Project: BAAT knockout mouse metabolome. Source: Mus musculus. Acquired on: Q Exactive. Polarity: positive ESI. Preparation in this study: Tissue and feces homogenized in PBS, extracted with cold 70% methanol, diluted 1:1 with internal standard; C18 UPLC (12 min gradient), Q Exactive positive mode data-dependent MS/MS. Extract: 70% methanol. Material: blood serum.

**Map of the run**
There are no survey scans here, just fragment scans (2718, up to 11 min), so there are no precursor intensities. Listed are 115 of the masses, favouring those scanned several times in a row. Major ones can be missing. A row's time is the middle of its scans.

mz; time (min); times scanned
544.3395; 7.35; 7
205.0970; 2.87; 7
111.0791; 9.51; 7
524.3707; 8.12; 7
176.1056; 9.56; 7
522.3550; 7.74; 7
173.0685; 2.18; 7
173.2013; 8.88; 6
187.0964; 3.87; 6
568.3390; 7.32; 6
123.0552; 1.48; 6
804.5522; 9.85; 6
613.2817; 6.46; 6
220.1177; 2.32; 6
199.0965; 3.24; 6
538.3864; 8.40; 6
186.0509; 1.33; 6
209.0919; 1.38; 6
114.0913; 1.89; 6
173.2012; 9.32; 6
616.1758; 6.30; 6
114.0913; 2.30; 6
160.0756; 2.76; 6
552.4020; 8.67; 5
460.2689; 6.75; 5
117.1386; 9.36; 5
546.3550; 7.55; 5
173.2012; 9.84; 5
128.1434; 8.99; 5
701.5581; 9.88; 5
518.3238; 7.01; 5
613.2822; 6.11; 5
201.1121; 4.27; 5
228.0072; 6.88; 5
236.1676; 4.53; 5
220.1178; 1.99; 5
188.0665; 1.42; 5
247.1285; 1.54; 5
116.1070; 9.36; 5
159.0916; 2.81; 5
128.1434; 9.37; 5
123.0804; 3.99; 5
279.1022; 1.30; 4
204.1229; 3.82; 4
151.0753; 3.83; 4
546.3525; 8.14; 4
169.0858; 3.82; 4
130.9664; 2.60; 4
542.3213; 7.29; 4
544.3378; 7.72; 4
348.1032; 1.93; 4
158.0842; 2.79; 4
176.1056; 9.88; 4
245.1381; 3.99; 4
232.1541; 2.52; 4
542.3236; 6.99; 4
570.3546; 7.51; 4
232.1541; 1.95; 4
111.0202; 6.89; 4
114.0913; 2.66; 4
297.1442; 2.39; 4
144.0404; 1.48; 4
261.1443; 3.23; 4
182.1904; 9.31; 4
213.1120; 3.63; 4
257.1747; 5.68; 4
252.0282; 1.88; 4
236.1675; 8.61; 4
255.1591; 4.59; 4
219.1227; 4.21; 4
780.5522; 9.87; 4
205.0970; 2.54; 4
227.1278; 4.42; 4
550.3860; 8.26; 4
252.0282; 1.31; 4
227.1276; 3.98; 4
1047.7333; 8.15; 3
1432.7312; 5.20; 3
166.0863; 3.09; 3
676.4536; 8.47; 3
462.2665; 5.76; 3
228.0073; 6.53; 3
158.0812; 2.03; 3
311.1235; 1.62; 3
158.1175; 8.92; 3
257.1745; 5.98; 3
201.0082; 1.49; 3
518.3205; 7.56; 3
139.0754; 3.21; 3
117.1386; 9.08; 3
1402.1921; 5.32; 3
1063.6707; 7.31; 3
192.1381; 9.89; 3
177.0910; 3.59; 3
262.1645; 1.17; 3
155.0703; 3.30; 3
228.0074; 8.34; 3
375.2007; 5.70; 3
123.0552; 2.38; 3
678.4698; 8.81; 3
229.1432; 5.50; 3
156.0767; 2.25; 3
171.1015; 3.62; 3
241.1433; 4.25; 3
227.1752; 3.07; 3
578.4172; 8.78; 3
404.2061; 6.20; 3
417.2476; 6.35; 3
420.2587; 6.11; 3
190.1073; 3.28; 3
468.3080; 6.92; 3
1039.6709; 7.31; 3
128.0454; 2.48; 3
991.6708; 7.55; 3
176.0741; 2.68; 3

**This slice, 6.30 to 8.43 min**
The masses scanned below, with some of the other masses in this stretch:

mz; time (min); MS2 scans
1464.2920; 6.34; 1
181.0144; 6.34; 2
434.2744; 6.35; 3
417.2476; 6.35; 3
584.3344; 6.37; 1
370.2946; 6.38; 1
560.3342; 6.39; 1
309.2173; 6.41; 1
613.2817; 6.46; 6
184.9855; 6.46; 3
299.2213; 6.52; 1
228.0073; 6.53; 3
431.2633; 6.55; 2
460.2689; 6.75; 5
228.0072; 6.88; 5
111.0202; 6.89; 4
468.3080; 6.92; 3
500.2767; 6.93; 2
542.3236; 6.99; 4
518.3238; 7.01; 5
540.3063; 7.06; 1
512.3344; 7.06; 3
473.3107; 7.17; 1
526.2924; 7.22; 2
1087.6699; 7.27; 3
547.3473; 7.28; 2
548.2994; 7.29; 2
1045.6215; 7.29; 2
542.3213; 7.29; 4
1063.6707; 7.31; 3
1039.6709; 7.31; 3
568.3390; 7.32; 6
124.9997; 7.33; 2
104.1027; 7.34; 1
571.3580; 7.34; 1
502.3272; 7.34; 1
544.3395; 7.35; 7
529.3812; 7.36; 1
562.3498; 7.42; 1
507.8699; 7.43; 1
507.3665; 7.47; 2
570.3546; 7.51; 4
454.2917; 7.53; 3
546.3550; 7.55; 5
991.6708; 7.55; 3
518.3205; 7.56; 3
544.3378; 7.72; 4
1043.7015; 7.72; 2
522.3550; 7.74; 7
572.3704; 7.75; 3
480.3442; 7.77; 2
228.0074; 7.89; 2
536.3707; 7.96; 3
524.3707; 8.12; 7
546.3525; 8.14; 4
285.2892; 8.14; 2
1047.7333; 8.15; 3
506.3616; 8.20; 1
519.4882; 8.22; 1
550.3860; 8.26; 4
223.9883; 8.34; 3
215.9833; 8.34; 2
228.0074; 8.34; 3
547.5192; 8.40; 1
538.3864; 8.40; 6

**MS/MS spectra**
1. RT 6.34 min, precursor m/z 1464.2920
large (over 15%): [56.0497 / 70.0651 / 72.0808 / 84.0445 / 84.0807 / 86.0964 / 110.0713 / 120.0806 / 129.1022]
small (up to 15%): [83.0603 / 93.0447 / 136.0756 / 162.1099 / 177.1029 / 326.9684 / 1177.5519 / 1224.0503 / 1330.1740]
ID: Small ions: 120.0806 C8H10N+, 110.0713 C5H8N3+, 86.0964 C5H12N+, 84.0807 C5H10N+, 70.0651 C4H8N+. Possible markers: 120.0806 (phenylalanine immonium), 110.0713 (histidine immonium), 86.0964 (leucine or isoleucine immonium). No formula scored well. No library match.

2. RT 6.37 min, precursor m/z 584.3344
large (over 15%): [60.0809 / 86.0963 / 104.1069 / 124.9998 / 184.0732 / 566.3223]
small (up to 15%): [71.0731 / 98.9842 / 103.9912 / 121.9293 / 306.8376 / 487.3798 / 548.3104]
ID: Precursor loses H2O to 566.3223. Tentatively the lipid LPC 22:6;O (C30H50NO8P, [M+H]+). Confidence 0.59.

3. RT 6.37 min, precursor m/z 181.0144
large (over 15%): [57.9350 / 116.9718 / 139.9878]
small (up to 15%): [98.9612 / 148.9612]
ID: Likely inorganic or metal-containing ion. Confidence 0.80.

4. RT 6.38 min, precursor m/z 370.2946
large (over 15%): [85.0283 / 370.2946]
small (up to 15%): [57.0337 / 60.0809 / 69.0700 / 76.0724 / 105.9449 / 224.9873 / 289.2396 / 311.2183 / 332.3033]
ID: Likely formula C21H40NO4 ([M]+, ion C21H40NO4+). Confidence 0.87. Class: Fatty Acyls.

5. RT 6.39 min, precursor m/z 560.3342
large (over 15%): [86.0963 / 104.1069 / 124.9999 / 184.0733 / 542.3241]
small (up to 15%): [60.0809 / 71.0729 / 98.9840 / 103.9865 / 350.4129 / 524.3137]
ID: Precursor loses H2O to 542.3241. Likely formula C28H50NO8P ([M+H]+, ion C28H51NO8P+). Confidence 0.99. Class: Glycerophospholipids.

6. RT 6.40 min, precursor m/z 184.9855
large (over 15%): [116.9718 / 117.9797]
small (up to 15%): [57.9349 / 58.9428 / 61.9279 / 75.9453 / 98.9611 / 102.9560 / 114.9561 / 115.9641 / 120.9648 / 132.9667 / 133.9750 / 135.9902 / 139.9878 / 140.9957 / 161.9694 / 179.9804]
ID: Likely inorganic or metal-containing ion. Confidence 0.80.

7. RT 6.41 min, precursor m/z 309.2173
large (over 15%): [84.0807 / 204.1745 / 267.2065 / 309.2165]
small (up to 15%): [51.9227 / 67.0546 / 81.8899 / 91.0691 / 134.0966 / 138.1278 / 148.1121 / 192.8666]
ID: Likely formula C17H28N2O3 ([M+H]+, ion C17H29N2O3+). Confidence 0.92. Class: Carboxylic acids and derivatives.
Structure candidates for C17H28N2O3 [M+H]+, most likely first: CCCCCc1cccn1CCCCC(NC(C)=O)C(=O)O (in silico) (0.13); other (0.87)

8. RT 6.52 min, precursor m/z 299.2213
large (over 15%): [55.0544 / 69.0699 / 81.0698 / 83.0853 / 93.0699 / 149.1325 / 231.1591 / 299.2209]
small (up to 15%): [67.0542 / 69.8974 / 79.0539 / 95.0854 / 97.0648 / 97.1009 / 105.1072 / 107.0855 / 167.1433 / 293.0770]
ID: Composition C17H31O4+; not identified further. Confidence 0.99.
Structure candidates for C17H30O4 [M+H]+, most likely first: 1,7-dioxacyclononadecane-8,19-dione, O=C1CCCCCCCCCCC(=O)OCCCCCO1 (0.42); 3,3-dimethyl-1,5-dioxacycloheptadecane-6,17-dione, CC1(C)COC(=O)CCCCCCCCCCC(=O)OC1 (0.12); 2,3-dimethyl-1,5-dioxacycloheptadecane-6,17-dione, CC1COC(=O)CCCCCCCCCCC(=O)OC1C (0.05); other (0.41)

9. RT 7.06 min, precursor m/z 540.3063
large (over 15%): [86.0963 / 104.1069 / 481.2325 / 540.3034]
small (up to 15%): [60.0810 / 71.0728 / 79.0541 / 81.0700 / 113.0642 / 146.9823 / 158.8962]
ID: Composition C26H48NNaO7P+; not identified further. Confidence 0.91. Class: Glycerophospholipids. Another ion of the same compound would help confirm this.

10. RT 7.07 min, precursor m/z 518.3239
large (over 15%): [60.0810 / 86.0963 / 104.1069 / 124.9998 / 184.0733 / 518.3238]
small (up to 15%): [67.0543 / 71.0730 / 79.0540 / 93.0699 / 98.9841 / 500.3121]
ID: Fragments are those of a lysophosphatidylcholine. Mass fits LPC 18:3, C26H48NO7P, as [M+H]+.

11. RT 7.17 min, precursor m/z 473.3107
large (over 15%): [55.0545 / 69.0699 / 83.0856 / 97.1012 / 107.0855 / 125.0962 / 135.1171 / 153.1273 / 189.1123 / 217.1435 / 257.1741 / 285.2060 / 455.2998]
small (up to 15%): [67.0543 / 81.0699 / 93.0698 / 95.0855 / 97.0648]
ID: Likely formula C25H44O8 ([M+H]+, ion C25H45O8+). Confidence 0.98.
Structure candidates for C25H44O8 [M+H]+, most likely first: CC(C)(COC(=O)CCCCCCCCCC(=O)O)COC(=O)CCCCCCCC(=O)O (in silico) (0.17); other (0.83)

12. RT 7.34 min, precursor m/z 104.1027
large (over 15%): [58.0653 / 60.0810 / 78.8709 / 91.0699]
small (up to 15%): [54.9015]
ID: No formula scored well. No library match.

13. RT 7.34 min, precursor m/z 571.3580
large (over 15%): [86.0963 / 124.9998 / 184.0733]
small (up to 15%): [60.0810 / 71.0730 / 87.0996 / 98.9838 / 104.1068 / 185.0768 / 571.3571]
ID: [M+H]+ of LPC 22:5, C30H52NO7P. What was isolated is the M+1 isotope of that ion. Confidence 0.90.

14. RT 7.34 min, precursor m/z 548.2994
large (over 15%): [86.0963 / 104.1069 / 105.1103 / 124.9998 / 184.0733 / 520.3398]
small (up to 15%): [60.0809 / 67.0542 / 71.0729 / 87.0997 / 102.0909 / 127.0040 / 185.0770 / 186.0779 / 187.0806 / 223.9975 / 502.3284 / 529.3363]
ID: Small ions: 104.1069 C5H14NO+, 86.0963 C5H12N+, 60.0809 C3H10N+. Possible markers: 104.1069 (choline). No formula scored well. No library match.

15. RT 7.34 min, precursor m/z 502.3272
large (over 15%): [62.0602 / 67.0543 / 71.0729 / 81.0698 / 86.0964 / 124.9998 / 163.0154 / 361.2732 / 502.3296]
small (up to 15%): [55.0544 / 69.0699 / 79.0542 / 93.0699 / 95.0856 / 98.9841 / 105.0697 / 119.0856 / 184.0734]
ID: Small ions: 95.0856 C7H11+, 86.0964 C5H12N+, 81.0698 C6H9+, 67.0543 C5H7+, 62.0602 C2H8NO+. Ranked ion formulas (unconfirmed): C26H49NO6P+, score 0.13. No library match.

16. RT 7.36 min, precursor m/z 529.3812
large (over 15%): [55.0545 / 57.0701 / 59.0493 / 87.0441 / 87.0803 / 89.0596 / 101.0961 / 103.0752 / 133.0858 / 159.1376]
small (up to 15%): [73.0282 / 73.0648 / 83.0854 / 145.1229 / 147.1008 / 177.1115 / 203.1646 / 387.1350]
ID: Small ions: 133.0858 C6H13O3+, 101.0961 C6H13O+, 89.0596 C4H9O2+, 59.0493 C3H7O+, 57.0701 C4H9+. Possible markers: 133.0858 (polyethylene glycol unit), 89.0596 (polyethylene glycol unit). No formula scored well. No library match.

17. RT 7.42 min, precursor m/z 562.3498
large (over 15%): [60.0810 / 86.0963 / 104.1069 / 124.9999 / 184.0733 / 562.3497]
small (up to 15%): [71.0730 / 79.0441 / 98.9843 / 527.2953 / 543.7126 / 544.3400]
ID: Likely the lipid PC 20:2 (C28H52NO8P, [M+H]+). Confidence 0.83.

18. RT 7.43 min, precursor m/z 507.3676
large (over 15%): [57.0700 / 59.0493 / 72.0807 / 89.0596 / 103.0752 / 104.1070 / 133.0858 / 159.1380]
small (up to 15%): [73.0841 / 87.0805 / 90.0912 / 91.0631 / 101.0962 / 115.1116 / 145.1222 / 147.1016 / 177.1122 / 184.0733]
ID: Small ions: 104.1070 C5H14NO+, 89.0596 C4H9O2+, 72.0807 C4H10N+, 59.0493 C3H7O+, 57.0700 C4H9+. Possible markers: 104.1070 (choline), 89.0596 (polyethylene glycol unit). No formula scored well. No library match.

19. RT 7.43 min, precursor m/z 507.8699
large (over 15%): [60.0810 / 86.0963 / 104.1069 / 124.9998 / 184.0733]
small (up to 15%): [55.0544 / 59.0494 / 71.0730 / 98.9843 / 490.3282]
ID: Small ions: 104.1069 C5H14NO+, 86.0963 C5H12N+, 60.0810 C3H10N+. Possible markers: 104.1069 (choline). No formula scored well. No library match.

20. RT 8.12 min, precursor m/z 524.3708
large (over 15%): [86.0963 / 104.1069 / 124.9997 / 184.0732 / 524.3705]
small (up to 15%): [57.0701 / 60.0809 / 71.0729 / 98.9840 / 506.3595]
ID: [M+H]+ of LPC 18:0, C26H54NO7P (rule-based lipid annotation). Branching and the place of the chain on the backbone are not determined.

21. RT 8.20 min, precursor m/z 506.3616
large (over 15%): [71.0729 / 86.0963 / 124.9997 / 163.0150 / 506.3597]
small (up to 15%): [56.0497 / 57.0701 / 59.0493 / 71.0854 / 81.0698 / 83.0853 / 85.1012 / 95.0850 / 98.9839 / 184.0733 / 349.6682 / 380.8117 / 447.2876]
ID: Appears at about the same time as scan 20, and together they fit one molecule, C26H54NO7P, as [M+H]+ there and [M+H-H2O]+ here. The ion is then C26H53NO6P+.

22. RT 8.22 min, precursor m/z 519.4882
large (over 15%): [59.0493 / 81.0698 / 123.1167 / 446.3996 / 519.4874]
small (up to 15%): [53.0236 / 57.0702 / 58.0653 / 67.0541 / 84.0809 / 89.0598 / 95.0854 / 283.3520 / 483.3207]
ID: Composition C33H63N2O2+; not identified further. Confidence 0.92.

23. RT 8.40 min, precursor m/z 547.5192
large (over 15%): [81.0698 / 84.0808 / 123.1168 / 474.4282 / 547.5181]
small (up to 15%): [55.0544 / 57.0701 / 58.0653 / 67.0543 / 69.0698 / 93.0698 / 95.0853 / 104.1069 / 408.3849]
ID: Composition C35H67N2O2+; not identified further. Confidence 0.94.

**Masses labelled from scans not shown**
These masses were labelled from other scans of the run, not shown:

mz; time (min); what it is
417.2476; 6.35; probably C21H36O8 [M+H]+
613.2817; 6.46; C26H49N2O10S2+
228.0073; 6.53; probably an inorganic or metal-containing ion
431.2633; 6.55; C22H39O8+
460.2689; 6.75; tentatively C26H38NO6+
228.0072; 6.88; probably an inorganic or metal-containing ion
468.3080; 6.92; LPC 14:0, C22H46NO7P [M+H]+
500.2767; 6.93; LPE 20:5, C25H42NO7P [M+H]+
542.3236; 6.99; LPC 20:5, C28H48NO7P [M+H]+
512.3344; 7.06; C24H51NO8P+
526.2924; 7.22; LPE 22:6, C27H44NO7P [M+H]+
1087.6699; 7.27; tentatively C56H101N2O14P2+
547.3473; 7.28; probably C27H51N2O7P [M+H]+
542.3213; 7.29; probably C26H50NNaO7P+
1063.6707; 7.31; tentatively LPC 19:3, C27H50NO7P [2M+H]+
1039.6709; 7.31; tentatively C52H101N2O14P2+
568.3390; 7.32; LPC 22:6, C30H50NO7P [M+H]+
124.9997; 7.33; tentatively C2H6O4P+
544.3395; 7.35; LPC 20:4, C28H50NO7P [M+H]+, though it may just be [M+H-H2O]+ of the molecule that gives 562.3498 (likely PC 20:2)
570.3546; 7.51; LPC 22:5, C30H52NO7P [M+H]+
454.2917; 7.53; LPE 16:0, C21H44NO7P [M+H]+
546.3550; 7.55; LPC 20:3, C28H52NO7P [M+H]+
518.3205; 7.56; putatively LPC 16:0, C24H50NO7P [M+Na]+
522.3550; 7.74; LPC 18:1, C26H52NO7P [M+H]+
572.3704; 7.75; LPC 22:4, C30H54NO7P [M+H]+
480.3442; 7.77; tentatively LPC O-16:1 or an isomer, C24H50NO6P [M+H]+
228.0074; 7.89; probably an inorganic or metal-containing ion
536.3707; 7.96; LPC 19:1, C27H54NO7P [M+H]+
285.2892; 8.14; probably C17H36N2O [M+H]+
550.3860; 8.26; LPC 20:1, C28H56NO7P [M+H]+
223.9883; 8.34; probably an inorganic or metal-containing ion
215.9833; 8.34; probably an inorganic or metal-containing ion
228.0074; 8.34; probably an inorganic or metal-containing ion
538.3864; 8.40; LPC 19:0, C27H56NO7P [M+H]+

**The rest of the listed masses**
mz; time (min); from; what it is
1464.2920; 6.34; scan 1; unassigned
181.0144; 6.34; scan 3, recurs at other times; probably an inorganic or metal-containing ion (perhaps background, or a peak's tail)
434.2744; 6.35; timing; probably [M+NH4]+ of the molecule that gives 417.2476 (C21H36O8)
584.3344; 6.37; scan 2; tentatively LPC 22:6;O, C30H50NO8P [M+H]+
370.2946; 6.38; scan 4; probably C21H40NO4 [M]+
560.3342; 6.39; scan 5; probably C28H50NO8P [M+H]+
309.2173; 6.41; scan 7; probably C17H28N2O3 [M+H]+
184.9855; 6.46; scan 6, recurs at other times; probably an inorganic or metal-containing ion (perhaps background, or a peak's tail)
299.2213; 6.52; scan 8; C17H31O4+
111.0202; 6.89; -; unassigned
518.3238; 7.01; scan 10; LPC 18:3, C26H48NO7P [M+H]+
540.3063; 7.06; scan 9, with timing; probably [M+Na]+ of the molecule that gives 518.3238 (LPC 18:3)
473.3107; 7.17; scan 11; probably C25H44O8 [M+H]+
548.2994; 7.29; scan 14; unassigned
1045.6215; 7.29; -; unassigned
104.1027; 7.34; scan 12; unassigned
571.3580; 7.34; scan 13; perhaps an isotope peak of C30H53NO7P+
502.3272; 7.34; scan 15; unassigned
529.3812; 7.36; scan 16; unassigned
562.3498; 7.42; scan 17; likely PC 20:2, C28H52NO8P [M+H]+
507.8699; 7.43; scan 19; unassigned
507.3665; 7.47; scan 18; unassigned
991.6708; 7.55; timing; probably [2M+H]+ of the molecule that gives 518.3205 (putatively LPC 16:0)
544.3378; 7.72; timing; probably [M+Na]+ of the molecule that gives 522.3550 (LPC 18:1)
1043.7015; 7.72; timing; probably [2M+H]+ of the molecule that gives 522.3550 (LPC 18:1)
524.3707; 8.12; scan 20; LPC 18:0, C26H54NO7P [M+H]+
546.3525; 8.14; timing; probably [M+Na]+ of the molecule that gives 524.3707 (LPC 18:0)
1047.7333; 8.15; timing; probably [2M+H]+ of the molecule that gives 524.3707 (LPC 18:0)
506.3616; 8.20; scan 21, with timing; probably [M+H-H2O]+ of the molecule that gives 524.3707 (LPC 18:0)
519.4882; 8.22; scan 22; C33H63N2O2+
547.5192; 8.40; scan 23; C35H67N2O2+

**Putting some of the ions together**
- At 6.35 min, 2 masses probably come from one molecule, C21H36O8: 417.2476 [M+H]+ and 434.2744 [M+NH4]+.
- At 7.01 min, 2 masses probably come from one molecule, LPC 18:3 (C26H48NO7P): 518.3238 [M+H]+ and 540.3063 [M+Na]+.
- At 7.56 min, 2 masses probably come from one molecule, putatively LPC 16:0 (C24H50NO7P): 518.3205 [M+Na]+ and 991.6708 [2M+H]+.
- At 7.74 min, 3 masses probably come from one molecule, LPC 18:1 (C26H52NO7P): 522.3550 [M+H]+, 544.3378 [M+Na]+ and 1043.7015 [2M+H]+.
- At 8.12 min, 4 masses probably come from one molecule, LPC 18:0 (C26H54NO7P): 524.3707 [M+H]+, 546.3525 [M+Na]+, 506.3616 [M+H-H2O]+ and 1047.7333 [2M+H]+.